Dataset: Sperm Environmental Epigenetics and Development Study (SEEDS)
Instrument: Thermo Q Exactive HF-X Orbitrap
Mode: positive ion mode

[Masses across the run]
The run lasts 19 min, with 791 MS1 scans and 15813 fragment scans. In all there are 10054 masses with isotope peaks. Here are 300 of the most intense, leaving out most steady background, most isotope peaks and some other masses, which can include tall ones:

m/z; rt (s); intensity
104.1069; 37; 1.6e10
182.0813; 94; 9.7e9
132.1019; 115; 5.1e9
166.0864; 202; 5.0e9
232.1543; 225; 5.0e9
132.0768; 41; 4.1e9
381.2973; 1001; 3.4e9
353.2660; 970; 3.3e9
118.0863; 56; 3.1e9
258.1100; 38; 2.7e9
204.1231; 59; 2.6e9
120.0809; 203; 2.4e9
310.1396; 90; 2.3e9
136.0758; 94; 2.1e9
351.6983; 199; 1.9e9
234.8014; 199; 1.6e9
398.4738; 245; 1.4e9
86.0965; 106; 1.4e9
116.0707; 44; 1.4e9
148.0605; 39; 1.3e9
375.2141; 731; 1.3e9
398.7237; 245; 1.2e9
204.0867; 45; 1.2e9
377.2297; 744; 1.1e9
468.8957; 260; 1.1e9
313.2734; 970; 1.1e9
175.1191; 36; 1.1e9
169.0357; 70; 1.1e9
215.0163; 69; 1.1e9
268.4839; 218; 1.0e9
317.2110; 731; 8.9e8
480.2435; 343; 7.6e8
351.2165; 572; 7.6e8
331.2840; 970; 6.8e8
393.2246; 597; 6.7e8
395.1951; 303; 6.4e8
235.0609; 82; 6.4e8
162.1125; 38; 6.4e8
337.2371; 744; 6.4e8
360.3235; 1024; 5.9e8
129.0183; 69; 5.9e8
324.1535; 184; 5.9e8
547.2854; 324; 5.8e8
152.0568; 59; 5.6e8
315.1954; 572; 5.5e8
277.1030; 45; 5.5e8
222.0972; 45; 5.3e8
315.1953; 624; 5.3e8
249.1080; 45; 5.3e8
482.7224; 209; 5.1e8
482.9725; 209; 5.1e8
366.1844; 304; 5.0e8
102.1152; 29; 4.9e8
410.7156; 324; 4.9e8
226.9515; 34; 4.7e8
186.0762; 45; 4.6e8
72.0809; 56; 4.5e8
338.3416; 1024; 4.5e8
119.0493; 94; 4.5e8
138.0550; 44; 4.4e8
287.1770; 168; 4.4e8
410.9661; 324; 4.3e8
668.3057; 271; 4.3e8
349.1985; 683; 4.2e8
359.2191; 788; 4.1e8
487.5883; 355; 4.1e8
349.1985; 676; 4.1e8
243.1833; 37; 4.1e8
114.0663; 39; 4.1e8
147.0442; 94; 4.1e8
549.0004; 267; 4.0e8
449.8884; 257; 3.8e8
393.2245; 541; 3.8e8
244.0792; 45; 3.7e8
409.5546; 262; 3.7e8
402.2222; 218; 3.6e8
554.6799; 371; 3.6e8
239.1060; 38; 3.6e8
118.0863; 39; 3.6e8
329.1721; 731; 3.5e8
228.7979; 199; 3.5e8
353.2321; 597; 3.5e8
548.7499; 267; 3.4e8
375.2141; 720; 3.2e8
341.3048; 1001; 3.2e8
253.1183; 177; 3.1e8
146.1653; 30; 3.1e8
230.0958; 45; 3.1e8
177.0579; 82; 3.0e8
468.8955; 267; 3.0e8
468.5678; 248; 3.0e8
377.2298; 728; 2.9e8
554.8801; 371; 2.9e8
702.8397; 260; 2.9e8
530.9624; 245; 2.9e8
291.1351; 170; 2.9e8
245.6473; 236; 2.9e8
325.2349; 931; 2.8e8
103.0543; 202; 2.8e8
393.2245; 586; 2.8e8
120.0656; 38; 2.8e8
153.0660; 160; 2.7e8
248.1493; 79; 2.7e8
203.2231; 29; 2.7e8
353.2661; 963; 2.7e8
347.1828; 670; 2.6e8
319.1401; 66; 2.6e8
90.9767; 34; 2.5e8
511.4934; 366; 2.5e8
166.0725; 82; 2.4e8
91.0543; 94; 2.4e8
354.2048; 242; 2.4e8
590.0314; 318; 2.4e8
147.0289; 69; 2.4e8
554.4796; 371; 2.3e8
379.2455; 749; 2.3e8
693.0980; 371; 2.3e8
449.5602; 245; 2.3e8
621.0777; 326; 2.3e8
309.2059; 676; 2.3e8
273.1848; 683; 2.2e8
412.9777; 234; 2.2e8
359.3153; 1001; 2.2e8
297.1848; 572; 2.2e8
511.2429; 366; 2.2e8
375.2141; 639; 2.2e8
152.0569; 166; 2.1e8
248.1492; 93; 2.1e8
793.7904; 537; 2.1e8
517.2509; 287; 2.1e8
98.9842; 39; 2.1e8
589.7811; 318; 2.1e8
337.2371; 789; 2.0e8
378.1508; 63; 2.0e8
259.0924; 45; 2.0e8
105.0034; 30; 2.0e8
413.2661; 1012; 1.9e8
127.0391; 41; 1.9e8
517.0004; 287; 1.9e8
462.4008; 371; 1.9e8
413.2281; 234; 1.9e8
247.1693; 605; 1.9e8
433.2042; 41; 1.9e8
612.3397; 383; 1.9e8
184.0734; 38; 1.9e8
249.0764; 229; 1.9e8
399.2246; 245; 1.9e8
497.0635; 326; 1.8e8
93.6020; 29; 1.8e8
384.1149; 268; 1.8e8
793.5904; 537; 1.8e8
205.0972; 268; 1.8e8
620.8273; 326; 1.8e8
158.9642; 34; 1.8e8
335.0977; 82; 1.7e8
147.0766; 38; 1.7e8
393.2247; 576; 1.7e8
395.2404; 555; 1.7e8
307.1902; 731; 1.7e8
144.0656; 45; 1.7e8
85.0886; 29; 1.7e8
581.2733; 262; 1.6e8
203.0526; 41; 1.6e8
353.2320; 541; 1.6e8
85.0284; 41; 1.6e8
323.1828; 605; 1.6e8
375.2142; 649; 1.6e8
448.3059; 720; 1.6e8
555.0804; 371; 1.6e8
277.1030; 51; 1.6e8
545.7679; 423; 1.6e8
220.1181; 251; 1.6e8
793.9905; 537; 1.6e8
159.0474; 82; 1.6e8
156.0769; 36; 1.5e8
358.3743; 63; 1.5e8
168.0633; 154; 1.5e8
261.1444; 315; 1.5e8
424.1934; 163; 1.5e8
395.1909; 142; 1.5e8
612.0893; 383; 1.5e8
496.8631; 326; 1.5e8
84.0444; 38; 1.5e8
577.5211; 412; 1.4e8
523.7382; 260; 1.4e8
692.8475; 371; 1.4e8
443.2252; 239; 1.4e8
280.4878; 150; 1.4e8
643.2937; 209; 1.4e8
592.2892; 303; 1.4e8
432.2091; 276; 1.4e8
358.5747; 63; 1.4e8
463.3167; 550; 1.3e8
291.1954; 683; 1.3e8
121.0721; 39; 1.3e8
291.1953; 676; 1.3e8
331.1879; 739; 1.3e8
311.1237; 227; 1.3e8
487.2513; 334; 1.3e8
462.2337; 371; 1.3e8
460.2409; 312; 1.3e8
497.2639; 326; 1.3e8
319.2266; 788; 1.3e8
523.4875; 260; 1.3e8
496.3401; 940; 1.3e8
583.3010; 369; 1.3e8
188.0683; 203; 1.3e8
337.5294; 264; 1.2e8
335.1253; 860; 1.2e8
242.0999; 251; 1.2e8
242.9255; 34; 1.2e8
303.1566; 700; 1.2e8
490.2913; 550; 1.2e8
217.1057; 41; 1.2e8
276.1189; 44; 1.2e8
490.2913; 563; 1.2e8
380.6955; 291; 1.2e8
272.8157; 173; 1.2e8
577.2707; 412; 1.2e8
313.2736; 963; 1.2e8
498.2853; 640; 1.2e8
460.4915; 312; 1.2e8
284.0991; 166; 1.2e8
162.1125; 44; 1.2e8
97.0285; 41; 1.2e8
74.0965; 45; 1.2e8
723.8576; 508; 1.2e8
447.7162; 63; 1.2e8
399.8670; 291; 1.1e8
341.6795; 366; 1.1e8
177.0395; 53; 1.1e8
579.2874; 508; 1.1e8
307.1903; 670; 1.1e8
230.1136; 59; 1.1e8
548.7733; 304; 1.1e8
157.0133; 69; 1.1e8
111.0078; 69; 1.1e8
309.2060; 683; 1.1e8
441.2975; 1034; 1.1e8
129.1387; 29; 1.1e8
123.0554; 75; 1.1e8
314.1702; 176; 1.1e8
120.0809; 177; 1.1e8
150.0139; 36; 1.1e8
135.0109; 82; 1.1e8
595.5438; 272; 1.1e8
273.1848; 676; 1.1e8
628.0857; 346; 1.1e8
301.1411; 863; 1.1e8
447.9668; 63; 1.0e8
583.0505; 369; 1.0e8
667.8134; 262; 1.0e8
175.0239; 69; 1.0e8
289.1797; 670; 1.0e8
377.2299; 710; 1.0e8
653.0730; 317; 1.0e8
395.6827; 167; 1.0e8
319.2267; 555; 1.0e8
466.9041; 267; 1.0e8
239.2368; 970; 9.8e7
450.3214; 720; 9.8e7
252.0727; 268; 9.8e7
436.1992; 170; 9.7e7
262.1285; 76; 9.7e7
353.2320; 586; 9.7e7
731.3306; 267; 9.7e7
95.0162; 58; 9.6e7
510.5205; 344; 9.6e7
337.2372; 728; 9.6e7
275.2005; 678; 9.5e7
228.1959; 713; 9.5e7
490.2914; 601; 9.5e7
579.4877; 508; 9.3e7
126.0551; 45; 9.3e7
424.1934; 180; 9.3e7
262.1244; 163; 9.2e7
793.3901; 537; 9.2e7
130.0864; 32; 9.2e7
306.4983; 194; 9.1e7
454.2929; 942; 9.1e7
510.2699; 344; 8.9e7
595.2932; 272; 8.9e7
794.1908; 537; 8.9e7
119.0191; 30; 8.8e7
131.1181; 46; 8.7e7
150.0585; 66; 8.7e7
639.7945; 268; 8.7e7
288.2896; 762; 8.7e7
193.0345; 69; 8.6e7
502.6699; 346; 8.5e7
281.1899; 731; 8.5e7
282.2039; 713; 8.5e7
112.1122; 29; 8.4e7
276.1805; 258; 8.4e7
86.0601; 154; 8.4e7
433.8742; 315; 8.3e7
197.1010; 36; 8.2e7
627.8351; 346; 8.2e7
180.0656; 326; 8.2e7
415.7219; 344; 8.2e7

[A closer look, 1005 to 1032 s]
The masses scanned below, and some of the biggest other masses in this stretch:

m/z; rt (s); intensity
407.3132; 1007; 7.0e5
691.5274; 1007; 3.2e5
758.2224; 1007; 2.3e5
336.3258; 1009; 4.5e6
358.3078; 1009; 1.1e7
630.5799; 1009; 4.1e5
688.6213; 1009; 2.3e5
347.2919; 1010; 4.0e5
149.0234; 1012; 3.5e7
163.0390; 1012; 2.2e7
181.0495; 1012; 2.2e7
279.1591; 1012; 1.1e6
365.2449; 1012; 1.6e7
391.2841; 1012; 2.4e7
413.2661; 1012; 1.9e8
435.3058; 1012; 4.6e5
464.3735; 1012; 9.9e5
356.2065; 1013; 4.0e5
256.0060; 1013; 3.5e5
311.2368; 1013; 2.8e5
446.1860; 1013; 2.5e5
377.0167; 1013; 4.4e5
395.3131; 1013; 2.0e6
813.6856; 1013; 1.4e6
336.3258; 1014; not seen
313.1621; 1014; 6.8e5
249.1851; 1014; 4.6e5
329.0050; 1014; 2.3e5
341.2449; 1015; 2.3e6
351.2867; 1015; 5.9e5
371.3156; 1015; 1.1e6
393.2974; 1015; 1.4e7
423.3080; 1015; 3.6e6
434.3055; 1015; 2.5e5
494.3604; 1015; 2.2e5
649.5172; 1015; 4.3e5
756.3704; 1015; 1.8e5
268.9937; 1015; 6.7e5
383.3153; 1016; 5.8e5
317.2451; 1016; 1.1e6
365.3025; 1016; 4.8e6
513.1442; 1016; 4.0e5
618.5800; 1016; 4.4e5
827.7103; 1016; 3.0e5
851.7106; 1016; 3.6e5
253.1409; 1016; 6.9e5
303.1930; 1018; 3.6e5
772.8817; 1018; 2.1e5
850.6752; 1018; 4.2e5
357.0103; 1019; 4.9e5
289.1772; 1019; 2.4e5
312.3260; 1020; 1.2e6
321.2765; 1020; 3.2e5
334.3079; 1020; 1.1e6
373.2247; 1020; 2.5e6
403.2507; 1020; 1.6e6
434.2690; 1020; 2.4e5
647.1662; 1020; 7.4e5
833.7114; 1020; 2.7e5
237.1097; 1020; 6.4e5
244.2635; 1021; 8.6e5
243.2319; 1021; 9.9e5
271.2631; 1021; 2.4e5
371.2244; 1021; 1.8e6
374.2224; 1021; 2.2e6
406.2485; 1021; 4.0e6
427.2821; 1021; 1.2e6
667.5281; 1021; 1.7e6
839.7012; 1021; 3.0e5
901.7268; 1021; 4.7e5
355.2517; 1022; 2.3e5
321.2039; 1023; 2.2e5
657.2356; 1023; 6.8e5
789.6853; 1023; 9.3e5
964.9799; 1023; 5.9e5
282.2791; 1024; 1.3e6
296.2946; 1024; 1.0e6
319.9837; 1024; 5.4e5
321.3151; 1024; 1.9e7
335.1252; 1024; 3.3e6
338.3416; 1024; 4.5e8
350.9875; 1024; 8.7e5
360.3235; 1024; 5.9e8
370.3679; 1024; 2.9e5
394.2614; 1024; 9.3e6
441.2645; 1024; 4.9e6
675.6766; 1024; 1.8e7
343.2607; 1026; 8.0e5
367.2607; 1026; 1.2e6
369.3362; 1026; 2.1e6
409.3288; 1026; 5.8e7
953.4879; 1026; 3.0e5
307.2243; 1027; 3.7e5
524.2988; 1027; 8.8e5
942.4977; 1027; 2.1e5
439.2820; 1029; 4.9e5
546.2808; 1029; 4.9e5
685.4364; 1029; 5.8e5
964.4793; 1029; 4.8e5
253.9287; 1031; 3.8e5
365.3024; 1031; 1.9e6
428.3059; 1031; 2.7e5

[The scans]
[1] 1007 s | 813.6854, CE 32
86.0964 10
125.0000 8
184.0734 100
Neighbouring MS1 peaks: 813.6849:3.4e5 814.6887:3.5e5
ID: Lipid: SM 42:2;O2 (C47H93N2O6P, [M+H]+).
Peak assignments:
- 86.0964 C5H12N+
- 125.0000 C2H6O4P+
- 184.0734 C5H15NO4P+

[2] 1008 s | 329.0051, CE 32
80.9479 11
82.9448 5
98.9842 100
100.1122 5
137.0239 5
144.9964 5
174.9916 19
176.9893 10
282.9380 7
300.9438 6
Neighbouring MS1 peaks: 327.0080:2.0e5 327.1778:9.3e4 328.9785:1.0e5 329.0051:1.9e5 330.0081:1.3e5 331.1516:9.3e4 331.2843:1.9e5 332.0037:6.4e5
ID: Likely inorganic or metal-containing ion.

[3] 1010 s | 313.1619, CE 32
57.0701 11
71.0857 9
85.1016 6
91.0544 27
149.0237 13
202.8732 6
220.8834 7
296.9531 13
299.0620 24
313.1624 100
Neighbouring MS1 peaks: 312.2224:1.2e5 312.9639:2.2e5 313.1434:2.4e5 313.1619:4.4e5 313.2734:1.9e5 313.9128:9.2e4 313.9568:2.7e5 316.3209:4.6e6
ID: Low-mass fragments fit 91.0544 C7H7+, 85.1016 C6H13+, 71.0857 C5H11+, 57.0701 C4H9+. Possible markers: 91.0544 (benzyl or tropylium). The spectrum may be mixed.

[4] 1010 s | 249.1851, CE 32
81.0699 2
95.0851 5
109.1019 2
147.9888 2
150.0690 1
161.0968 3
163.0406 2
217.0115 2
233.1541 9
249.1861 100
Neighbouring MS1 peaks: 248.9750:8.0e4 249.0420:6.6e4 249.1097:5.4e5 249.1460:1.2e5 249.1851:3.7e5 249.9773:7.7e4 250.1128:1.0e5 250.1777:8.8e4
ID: Composition C16H25O2+; not identified further.
Peak assignments:
- 81.0699 C6H9+
- 95.0851 C7H11+
- 109.1019 C8H13+
- 161.0968 C11H13O+ (loss of C5H12O)
- 233.1541 C15H21O2+ (loss of CH4)
- 249.1861 C16H25O2+ precursor

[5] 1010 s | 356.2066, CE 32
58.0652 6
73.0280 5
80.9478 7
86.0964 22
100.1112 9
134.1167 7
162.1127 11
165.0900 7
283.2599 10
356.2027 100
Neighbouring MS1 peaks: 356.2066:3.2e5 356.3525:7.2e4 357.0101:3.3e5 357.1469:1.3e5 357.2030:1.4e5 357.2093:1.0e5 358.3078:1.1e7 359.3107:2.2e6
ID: Low-mass fragments fit 162.1127 C7H16NO3+, 86.0964 C5H12N+, 73.0280 C3H5O2+, 58.0652 C3H8N+. Possible markers: 86.0964 (leucine or isoleucine immonium).

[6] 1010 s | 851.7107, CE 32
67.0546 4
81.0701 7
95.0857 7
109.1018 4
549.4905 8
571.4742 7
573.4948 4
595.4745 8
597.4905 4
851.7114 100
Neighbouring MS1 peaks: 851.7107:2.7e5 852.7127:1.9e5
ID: Composition C53H96NaO6+; not identified further. Class: Glycerolipids.
Peak assignments:
- 67.0546 C5H7+
- 81.0701 C6H9+
- 95.0857 C7H11+
- 109.1018 C8H13+
- 571.4742 C37H63O4+
- 597.4905 C39H65O4+
- 851.7114 C53H96NaO6+ precursor

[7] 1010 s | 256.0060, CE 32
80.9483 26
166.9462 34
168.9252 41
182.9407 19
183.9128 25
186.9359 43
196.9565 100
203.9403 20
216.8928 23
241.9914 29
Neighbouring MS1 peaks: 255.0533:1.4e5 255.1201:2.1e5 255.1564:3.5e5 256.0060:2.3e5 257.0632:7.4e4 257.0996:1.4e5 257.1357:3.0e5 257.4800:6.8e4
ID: Likely inorganic or metal-containing ion.

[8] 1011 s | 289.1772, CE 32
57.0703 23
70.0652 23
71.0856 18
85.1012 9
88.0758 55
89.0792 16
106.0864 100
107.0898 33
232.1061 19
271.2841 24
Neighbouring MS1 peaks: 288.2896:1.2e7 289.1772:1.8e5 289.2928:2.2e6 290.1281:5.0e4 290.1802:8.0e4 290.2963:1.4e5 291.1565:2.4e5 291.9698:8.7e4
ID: Low-mass fragments fit 106.0864 C4H12NO2+, 88.0758 C4H10NO+, 85.1012 C6H13+, 71.0856 C5H11+, 70.0652 C4H8N+, 57.0703 C4H9+. Possible markers: 70.0652 (proline immonium). The spectrum may be mixed.

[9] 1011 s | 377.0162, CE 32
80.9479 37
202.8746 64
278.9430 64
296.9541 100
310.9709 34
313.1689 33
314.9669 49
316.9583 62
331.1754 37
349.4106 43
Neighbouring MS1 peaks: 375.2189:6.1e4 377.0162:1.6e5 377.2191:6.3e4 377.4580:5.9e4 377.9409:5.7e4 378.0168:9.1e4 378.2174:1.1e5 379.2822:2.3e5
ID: Likely inorganic or metal-containing ion.

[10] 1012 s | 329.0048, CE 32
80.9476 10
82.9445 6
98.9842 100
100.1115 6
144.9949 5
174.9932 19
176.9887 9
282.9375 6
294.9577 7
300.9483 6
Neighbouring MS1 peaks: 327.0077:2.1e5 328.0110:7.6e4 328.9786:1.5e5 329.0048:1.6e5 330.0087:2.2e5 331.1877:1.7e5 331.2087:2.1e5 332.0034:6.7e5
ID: Likely inorganic or metal-containing ion.

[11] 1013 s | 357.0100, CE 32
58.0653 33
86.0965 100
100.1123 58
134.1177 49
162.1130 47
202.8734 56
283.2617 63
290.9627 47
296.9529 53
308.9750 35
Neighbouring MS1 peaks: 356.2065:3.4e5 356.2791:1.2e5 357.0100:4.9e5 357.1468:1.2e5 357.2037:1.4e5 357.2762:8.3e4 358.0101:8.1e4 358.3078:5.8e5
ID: Likely inorganic or metal-containing ion.

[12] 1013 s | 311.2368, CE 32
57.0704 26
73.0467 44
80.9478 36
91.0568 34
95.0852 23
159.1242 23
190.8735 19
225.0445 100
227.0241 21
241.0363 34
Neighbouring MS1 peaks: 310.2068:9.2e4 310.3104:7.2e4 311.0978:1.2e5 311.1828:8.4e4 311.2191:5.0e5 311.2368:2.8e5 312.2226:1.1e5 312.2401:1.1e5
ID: Likely siloxane background ion. May be an in-source fragment. The spectrum may be mixed.

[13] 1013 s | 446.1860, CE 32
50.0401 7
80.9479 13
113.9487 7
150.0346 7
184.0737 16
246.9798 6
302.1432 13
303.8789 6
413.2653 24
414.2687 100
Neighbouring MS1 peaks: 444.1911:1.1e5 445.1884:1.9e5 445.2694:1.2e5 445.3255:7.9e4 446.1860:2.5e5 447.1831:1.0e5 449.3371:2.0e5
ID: Ion formula probably C21H28N5O4S+. Much of the strong signal is not assigned to this ion.

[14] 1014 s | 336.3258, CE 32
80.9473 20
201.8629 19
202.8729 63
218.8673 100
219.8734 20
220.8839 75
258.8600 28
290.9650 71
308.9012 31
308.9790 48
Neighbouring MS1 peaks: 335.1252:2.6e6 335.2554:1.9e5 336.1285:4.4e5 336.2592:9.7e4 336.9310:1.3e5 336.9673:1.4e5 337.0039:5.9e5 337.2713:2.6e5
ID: Composition C22H42NO+; not identified further. A better scan would help confirm this. Much of the strong signal is not assigned to this ion.

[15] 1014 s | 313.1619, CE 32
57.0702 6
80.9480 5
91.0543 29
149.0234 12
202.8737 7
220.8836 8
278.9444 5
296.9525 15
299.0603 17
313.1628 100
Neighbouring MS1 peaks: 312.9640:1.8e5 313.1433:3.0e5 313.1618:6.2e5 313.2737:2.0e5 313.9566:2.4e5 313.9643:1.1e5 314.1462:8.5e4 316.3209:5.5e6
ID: Low-mass fragments fit 91.0543 C7H7+, 57.0702 C4H9+. Possible markers: 91.0543 (benzyl or tropylium). The spectrum may be mixed.

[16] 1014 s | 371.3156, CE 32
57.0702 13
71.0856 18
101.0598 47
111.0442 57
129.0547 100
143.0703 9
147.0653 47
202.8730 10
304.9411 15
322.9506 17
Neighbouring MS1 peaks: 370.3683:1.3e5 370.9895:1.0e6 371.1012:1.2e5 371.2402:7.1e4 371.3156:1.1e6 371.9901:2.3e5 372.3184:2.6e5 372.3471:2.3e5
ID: Level 3: C22H42O4 | [M+H]+ | Di(2-ethylhexyl) adipate or isomer | CCCCC(CC)COC(=O)CCCCC(=O)OCC(CC)CCCC. Belongs to Fatty Acyls.
Peak assignments:
- 57.0702 C4H9+
- 71.0856 C5H11+
- 101.0598 C5H9O2+
- 111.0442 C6H7O2+
- 129.0547 C6H9O3+
- 147.0653 C6H11O4+

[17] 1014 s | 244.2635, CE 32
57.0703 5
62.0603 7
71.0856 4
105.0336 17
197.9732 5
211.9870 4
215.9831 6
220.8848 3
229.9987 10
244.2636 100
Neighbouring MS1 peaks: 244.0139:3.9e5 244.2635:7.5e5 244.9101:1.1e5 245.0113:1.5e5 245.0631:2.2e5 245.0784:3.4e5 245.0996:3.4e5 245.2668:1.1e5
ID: Ion C15H34NO+, likely [M+H]+ of C15H33NO; structure open. The spectrum may be mixed.

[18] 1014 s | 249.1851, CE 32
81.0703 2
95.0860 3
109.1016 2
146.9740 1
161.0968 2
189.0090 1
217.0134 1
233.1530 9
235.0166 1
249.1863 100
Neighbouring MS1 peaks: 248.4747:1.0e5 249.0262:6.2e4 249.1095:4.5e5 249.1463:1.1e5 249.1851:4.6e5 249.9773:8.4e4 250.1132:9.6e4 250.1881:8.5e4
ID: Composition C16H25O2+; not identified further.
Peak assignments:
- 81.0703 C6H9+
- 95.0860 C7H11+
- 109.1016 C8H13+
- 161.0968 C11H13O+ (loss of C5H12O)
- 233.1530 C15H21O2+ (loss of CH4)
- 249.1863 C16H25O2+ precursor

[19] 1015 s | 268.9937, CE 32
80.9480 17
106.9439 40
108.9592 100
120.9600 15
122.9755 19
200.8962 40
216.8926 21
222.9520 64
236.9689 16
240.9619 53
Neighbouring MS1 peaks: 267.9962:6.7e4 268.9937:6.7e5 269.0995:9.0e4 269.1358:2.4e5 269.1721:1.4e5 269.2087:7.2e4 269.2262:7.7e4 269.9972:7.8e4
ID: Likely inorganic or metal-containing ion.

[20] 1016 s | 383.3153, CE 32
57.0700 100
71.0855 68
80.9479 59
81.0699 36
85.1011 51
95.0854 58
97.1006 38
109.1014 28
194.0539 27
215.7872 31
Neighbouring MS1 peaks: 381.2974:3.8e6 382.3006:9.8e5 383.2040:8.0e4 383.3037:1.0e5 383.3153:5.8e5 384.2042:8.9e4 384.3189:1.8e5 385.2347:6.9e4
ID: Low-mass fragments fit 109.1014 C8H13+, 95.0854 C7H11+, 85.1011 C6H13+, 81.0699 C6H9+, 71.0855 C5H11+, 57.0700 C4H9+.

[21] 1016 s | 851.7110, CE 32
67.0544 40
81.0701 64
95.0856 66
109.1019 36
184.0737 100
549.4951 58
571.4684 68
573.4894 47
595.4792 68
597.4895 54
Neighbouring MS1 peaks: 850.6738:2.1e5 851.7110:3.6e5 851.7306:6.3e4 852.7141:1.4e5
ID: Low-mass fragments fit 109.1019 C8H13+, 95.0856 C7H11+, 81.0701 C6H9+, 67.0544 C5H7+.

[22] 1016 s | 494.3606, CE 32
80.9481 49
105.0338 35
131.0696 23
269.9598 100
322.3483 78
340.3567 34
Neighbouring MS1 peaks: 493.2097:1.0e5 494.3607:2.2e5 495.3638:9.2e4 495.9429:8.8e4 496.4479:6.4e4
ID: Ion formula probably C25H53NO6P+. A better scan would help confirm this.
Peak assignments:
- 105.0338 C7H5O+
- 131.0696 C6H11O3+
- 322.3483 C22H44N+
- 340.3567 C22H46NO+

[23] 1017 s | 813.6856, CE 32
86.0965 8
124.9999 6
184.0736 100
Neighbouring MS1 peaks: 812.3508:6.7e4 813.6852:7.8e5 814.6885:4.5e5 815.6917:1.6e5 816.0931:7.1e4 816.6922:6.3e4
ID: Level 3: SM 42:2;O2 | C47H93N2O6P | [M+H]+. Sum composition; the individual chains are not resolved.
Peak assignments:
- 86.0965 C5H12N+
- 124.9999 C2H6O4P+
- 184.0736 C5H15NO4P+

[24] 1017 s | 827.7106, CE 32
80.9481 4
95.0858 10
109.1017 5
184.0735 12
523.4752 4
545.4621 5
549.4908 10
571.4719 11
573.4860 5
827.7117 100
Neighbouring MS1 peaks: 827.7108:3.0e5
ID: Low-mass fragments fit 109.1017 C8H13+, 95.0858 C7H11+.

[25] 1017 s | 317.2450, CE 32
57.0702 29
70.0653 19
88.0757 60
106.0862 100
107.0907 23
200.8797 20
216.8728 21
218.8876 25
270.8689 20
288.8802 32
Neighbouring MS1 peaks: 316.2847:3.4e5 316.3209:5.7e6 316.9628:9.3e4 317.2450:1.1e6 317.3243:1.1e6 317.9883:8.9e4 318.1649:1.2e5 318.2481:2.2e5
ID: Low-mass fragments fit 106.0862 C4H12NO2+, 88.0757 C4H10NO+, 70.0653 C4H8N+, 57.0702 C4H9+. Possible markers: 70.0653 (proline immonium). The spectrum may be mixed.

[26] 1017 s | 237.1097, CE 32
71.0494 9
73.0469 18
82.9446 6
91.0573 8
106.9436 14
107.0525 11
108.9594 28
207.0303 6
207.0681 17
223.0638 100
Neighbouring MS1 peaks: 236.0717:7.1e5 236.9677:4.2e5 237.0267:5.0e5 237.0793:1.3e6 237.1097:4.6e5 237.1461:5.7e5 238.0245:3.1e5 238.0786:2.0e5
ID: Likely siloxane background ion. The spectrum may be mixed.

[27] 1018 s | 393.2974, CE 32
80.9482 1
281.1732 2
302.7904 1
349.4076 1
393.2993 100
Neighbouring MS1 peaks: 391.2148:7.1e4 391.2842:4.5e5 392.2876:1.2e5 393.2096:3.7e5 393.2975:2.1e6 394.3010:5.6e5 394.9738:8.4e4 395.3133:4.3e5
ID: Appears at about the same time as scan 16, and together they fit one molecule, C22H42O4, as [M+H]+ there and [M+Na]+ here. So this ion is probably C22H42NaO4+.

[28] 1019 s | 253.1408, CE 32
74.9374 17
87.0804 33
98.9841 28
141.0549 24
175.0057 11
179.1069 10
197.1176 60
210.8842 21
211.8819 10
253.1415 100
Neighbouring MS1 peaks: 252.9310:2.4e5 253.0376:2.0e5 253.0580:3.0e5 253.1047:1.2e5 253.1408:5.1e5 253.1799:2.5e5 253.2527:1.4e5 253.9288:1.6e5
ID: Ion formula probably C12H22NaO4+. The spectrum may be mixed.
Peak assignments:
- 87.0804 C5H11O+
- 141.0549 C7H9O3+
- 179.1069 C11H15O2+
- 197.1176 C11H17O3+
- 253.1415 C12H22NaO4+ precursor
Chance of each structure for C12H22O4 [M+Na]+:
- Dodecanedioic acid, O=C(O)CCCCCCCCCCC(=O)O (40%)
- not listed (60%)

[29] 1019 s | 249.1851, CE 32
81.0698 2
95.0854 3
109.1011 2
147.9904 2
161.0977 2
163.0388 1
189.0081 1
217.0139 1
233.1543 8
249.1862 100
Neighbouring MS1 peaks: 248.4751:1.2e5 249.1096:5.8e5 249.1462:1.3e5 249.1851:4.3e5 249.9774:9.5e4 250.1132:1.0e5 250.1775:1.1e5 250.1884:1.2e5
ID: Composition C16H25O2+; not identified further.
Peak assignments:
- 81.0698 C6H9+
- 95.0854 C7H11+
- 109.1011 C8H13+
- 233.1543 C15H21O2+ (loss of CH4)
- 249.1862 C16H25O2+ precursor

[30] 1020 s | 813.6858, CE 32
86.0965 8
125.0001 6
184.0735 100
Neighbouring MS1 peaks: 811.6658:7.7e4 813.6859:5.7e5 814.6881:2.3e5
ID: sphingomyelin; SM 42:2;O2; C47H93N2O6P; [M+H]+. Only the total of carbons and double bonds is known.
Peak assignments:
- 86.0965 C5H12N+
- 125.0001 C2H6O4P+
- 184.0735 C5H15NO4P+

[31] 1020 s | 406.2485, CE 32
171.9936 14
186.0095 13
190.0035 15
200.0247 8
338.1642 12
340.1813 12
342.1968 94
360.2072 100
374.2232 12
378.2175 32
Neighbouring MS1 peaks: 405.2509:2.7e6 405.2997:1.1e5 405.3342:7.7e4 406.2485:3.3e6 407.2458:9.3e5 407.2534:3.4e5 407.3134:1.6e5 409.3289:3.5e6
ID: Neutral losses: C2H4 to 378.2175, CH4O to 374.2232, C2H6O to 360.2072.

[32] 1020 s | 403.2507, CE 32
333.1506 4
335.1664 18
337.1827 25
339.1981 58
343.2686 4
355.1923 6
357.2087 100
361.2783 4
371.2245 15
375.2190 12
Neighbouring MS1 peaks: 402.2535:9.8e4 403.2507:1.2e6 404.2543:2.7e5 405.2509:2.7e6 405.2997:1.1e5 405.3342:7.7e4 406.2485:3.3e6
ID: Neutral losses: C2H4 to 375.2190, CH4O to 371.2245, C2H6O to 357.2087.

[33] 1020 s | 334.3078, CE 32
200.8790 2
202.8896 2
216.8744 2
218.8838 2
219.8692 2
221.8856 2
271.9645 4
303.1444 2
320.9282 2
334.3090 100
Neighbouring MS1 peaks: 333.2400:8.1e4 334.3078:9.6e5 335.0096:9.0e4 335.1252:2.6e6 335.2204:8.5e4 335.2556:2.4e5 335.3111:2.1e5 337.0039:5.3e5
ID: Composition C20H41NNaO+; not identified further. Another ion of the same compound would help confirm this.

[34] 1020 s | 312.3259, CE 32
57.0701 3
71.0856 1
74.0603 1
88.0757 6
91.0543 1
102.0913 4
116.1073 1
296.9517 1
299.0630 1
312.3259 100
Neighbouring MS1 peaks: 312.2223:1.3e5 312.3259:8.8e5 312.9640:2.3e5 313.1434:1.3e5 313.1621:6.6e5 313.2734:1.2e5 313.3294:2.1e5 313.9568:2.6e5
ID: Tentatively Icosanamide, CCCCCCCCCCCCCCCCCCCC(N)=O or a related isomer (C20H41NO, [M+H]+). Class: Fatty Acyls.
Peak assignments:
- 57.0701 C4H9+
- 71.0856 C5H11+
- 74.0603 C3H8NO+
- 88.0757 C4H10NO+
- 102.0913 C5H12NO+
- 116.1073 C6H14NO+
- 312.3259 C20H42NO+ precursor
Chance of each structure for C20H41NO [M+H]+:
- Icosanamide, CCCCCCCCCCCCCCCCCCCC(N)=O (35%)
- not listed (65%)

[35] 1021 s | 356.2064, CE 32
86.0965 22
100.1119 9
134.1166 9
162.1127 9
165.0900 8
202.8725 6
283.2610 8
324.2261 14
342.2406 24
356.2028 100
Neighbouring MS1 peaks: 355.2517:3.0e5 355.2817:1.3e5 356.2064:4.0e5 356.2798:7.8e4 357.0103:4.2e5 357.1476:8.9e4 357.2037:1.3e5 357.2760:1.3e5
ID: Low-mass fragments fit 162.1127 C7H16NO3+, 100.1119 C6H14N+, 86.0965 C5H12N+. Possible markers: 86.0965 (leucine or isoleucine immonium).

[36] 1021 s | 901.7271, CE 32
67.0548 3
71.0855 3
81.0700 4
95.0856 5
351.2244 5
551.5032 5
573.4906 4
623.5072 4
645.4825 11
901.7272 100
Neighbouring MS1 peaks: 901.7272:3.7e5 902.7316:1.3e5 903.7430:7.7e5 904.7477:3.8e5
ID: Composition C57H98NaO6+; not identified further. Class: Glycerolipids.
Peak assignments:
- 67.0548 C5H7+
- 71.0855 C5H11+
- 81.0700 C6H9+
- 95.0856 C7H11+
- 901.7272 C57H98NaO6+ precursor

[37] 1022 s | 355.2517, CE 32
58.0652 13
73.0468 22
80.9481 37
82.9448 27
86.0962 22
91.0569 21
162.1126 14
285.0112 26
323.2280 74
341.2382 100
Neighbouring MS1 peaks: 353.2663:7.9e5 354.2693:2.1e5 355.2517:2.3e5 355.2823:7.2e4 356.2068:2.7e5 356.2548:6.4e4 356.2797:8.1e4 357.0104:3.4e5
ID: Low-mass fragments fit 86.0962 C5H12N+, 58.0652 C3H8N+. Possible markers: 86.0962 (leucine or isoleucine immonium).

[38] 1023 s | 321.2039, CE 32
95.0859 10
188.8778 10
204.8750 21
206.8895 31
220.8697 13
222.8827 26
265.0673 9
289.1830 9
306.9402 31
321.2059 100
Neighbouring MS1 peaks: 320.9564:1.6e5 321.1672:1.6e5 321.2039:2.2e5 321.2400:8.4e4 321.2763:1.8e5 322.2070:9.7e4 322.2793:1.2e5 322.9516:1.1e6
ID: Low-mass fragments fit 95.0859 C7H11+. The spectrum may be mixed.

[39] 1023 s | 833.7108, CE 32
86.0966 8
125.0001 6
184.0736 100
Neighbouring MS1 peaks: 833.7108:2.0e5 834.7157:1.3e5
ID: A weak lead: SM 42:0;O3, C47H97N2O7P, [M+H]+. The call may need more than this one scan.
Peak assignments:
- 86.0966 C5H12N+
- 125.0001 C2H6O4P+
- 184.0736 C5H15NO4P+

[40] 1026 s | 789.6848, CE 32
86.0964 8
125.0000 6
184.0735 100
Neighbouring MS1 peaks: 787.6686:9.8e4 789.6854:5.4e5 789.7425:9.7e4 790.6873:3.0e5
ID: Ion C45H94N2O6P+, likely [M+H]+ of C45H93N2O6P; structure open. Class: Sphingolipids.
Peak assignments:
- 86.0964 C5H12N+
- 125.0000 C2H6O4P+
- 184.0735 C5H15NO4P+

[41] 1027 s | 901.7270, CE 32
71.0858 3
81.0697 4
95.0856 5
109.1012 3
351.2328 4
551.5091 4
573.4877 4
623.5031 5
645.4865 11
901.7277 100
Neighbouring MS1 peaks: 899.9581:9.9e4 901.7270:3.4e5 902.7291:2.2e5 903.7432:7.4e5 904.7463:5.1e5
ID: Ion C57H98NaO6+, likely [M+Na]+ of C57H98O6; structure open. Class: Glycerolipids.
Peak assignments:
- 71.0858 C5H11+
- 81.0697 C6H9+
- 95.0856 C7H11+
- 109.1012 C8H13+
- 351.2328 C24H31O2+
- 645.4865 C41H66NaO4+
- 901.7277 C57H98NaO6+ precursor

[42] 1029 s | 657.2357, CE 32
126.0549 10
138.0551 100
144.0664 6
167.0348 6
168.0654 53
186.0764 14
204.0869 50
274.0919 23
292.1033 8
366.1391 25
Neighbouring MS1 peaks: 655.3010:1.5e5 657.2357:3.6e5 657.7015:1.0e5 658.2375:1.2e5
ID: Ion C25H41N2O18+, likely [M+H-H2O]+ of C25H42N2O19; structure open. Class: Organooxygen compounds.
Peak assignments:
- 126.0549 C6H8NO2+
- 138.0551 C7H8NO2+
- 144.0664 C6H10NO3+
- 167.0348 C8H7O4+
- 168.0654 C8H10NO3+
- 186.0764 C8H12NO4+
- 204.0869 C8H14NO5+
- 274.0919 C11H16NO7+
- 292.1033 C11H18NO8+
- 366.1391 C14H24NO10+
Chance of each structure for C25H42N2O19 [M+H-H2O]+:
- Adgggg, CC(=O)NC1C(O)CC(OC2C(O)C(CO)OC(OC3C(O)C(CO)OC(O)C3NC(C)=O)C2O)(C(=O)O)OC1C(O)C(O)CO (10%)
- beta-Galp-(1->3)-[beta-Neup5Ac-(2->6)]-GalpNAc, CC(=O)NC1C(O)CC(OCC2OC(O)C(NC(C)=O)C(OC3OC(CO)C(O)C(O)C3O)C2O)(C(=O)O)OC1C(O)C(O)CO (9%)
- 3'-SLN, CC(=O)NC1C(O)OC(CO)C(OC2OC(CO)C(O)C(OC3(C(=O)O)CC(O)C(NC(C)=O)C(C(O)C(O)CO)O3)C2O)C1O (8%)
- CC(=O)NC1C(O)OC(COC2(C(=O)O)CC(O)C(NC(C)=O)C(C(O)C(O)CO)O2)C(OC2OC(CO)C(O)C(O)C2O)C1O (7%)
- not listed (66%)

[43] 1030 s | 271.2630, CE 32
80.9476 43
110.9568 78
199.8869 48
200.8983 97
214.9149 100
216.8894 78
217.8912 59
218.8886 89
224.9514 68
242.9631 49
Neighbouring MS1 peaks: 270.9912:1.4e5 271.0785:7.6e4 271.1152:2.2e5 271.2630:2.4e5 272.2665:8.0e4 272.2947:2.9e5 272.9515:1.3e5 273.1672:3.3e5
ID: Composition C17H35O2+; not identified further. A better scan would help confirm this. Much of the strong signal is not assigned to this ion. The spectrum may be mixed.

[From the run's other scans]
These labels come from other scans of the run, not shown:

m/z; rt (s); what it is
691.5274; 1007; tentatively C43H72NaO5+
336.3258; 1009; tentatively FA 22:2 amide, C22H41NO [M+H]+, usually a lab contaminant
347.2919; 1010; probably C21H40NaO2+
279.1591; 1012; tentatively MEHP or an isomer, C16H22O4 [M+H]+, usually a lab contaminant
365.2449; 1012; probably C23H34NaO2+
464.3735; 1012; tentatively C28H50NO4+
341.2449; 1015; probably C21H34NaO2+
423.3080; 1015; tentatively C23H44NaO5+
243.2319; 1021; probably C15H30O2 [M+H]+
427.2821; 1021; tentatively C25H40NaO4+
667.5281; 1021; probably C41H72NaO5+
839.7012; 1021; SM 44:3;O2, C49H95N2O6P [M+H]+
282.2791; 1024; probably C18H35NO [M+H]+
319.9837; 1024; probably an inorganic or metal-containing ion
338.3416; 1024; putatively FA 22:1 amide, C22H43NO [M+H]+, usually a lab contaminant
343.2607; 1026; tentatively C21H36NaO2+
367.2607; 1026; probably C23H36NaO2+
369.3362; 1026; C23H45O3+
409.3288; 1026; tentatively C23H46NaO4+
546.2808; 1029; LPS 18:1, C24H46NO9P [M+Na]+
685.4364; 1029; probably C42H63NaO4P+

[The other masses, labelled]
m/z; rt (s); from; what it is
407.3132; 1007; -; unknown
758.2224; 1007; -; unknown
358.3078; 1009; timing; probably [M+Na]+ of the molecule that gives 336.3258 (tentatively FA 22:2 amide), usually a lab contaminant
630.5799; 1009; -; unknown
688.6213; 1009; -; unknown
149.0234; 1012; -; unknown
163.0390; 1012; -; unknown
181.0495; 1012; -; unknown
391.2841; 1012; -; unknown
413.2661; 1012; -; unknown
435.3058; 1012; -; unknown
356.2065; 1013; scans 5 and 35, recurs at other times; unknown (perhaps background, or a peak's tail)
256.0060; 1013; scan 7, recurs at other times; probably an inorganic or metal-containing ion (perhaps background, or a peak's tail)
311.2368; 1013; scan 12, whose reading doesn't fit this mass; unknown
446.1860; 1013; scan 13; tentatively C21H28N5O4S+ (the spectrum may be mixed)
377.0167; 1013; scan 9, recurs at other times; probably an inorganic or metal-containing ion (perhaps background, or a peak's tail)
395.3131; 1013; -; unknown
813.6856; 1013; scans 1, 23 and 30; SM 42:2;O2, C47H93N2O6P [M+H]+
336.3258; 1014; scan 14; probably C22H42NO+ (the spectrum may be mixed) (not in the survey scan, so doubtful)
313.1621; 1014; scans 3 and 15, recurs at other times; unknown (perhaps background, or a peak's tail)
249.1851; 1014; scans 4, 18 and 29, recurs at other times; C16H25O2+ (perhaps background, or a peak's tail)
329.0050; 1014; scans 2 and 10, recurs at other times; probably an inorganic or metal-containing ion (perhaps background, or a peak's tail)
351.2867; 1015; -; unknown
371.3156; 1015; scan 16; tentatively Di(2-ethylhexyl) adipate or an isomer, C22H42O4 [M+H]+, usually a lab contaminant
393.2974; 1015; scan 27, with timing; probably [M+Na]+ of the molecule that gives 371.3156 (tentatively Di(2-ethylhexyl) adipate or an isomer), usually a lab contaminant
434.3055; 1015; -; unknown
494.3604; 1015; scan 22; tentatively C25H53NO6P+
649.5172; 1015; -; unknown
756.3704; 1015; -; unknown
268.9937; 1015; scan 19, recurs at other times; probably an inorganic or metal-containing ion (perhaps background, or a peak's tail)
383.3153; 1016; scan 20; unknown
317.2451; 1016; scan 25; unknown
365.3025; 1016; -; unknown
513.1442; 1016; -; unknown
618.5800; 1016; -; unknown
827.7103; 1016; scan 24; unknown
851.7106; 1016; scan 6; C53H96NaO6+
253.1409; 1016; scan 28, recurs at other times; tentatively C12H22NaO4+ (the spectrum may be mixed) (perhaps background, or a peak's tail)
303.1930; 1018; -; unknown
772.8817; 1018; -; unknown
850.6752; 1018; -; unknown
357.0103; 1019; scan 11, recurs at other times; probably an inorganic or metal-containing ion (perhaps background, or a peak's tail)
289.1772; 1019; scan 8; unknown
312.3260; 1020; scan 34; tentatively Icosanamide or an isomer, C20H41NO [M+H]+
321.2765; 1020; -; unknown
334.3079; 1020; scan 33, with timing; probably [M+Na]+ of the molecule that gives 312.3260 (tentatively Icosanamide or an isomer)
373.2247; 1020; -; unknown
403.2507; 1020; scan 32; unknown
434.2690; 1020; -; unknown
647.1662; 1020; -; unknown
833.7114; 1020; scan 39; tentatively SM 42:0;O3, C47H97N2O7P [M+H]+
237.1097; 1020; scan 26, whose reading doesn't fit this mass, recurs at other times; unknown (perhaps background, or a peak's tail)
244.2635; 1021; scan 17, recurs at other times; probably C15H33NO [M+H]+ (the spectrum may be mixed) (perhaps background, or a peak's tail)
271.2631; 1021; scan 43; probably C17H35O2+ (the spectrum may be mixed)
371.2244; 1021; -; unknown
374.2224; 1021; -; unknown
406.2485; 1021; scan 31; unknown
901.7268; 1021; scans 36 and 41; probably C57H98O6 [M+Na]+
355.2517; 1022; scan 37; unknown
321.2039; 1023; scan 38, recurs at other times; unknown (perhaps background, or a peak's tail)
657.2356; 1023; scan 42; probably C25H42N2O19 [M+H-H2O]+
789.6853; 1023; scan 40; probably C45H93N2O6P [M+H]+
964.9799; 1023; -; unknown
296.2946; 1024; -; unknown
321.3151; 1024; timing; probably [M+H-NH3]+ of the molecule that gives 338.3416 (putatively FA 22:1 amide), usually a lab contaminant
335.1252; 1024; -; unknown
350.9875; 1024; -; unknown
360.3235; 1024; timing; probably [M+Na]+ of the molecule that gives 338.3416 (putatively FA 22:1 amide), usually a lab contaminant
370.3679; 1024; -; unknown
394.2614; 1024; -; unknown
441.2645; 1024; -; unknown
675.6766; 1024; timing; probably [2M+H]+ of the molecule that gives 338.3416 (putatively FA 22:1 amide), usually a lab contaminant
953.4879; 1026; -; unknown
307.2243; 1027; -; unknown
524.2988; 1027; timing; probably [M+H]+ of the molecule that gives 546.2808 (LPS 18:1)
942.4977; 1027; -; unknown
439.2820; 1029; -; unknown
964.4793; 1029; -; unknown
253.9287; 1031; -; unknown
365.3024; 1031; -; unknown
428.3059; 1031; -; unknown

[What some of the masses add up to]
- At 1009 s, 2 masses probably come from one molecule, tentatively FA 22:2 amide (C22H41NO), usually a lab contaminant: 336.3258 [M+H]+ and 358.3078 [M+Na]+.
- At 1015 s, 2 masses probably come from one molecule, tentatively Di(2-ethylhexyl) adipate or an isomer (C22H42O4), usually a lab contaminant: 371.3156 [M+H]+ and 393.2974 [M+Na]+.
- At 1020 s, 2 masses probably come from one molecule, tentatively Icosanamide or an isomer (C20H41NO): 312.3260 [M+H]+ and 334.3079 [M+Na]+.
- At 1024 s, 4 masses probably come from one molecule, putatively FA 22:1 amide (C22H43NO), usually a lab contaminant: 338.3416 [M+H]+, 360.3235 [M+Na]+, 675.6766 [2M+H]+ and 321.3151 [M+H-NH3]+.
- At 1029 s, 2 masses probably come from one molecule, LPS 18:1 (C24H46NO9P): 546.2808 [M+Na]+ and 524.2988 [M+H]+.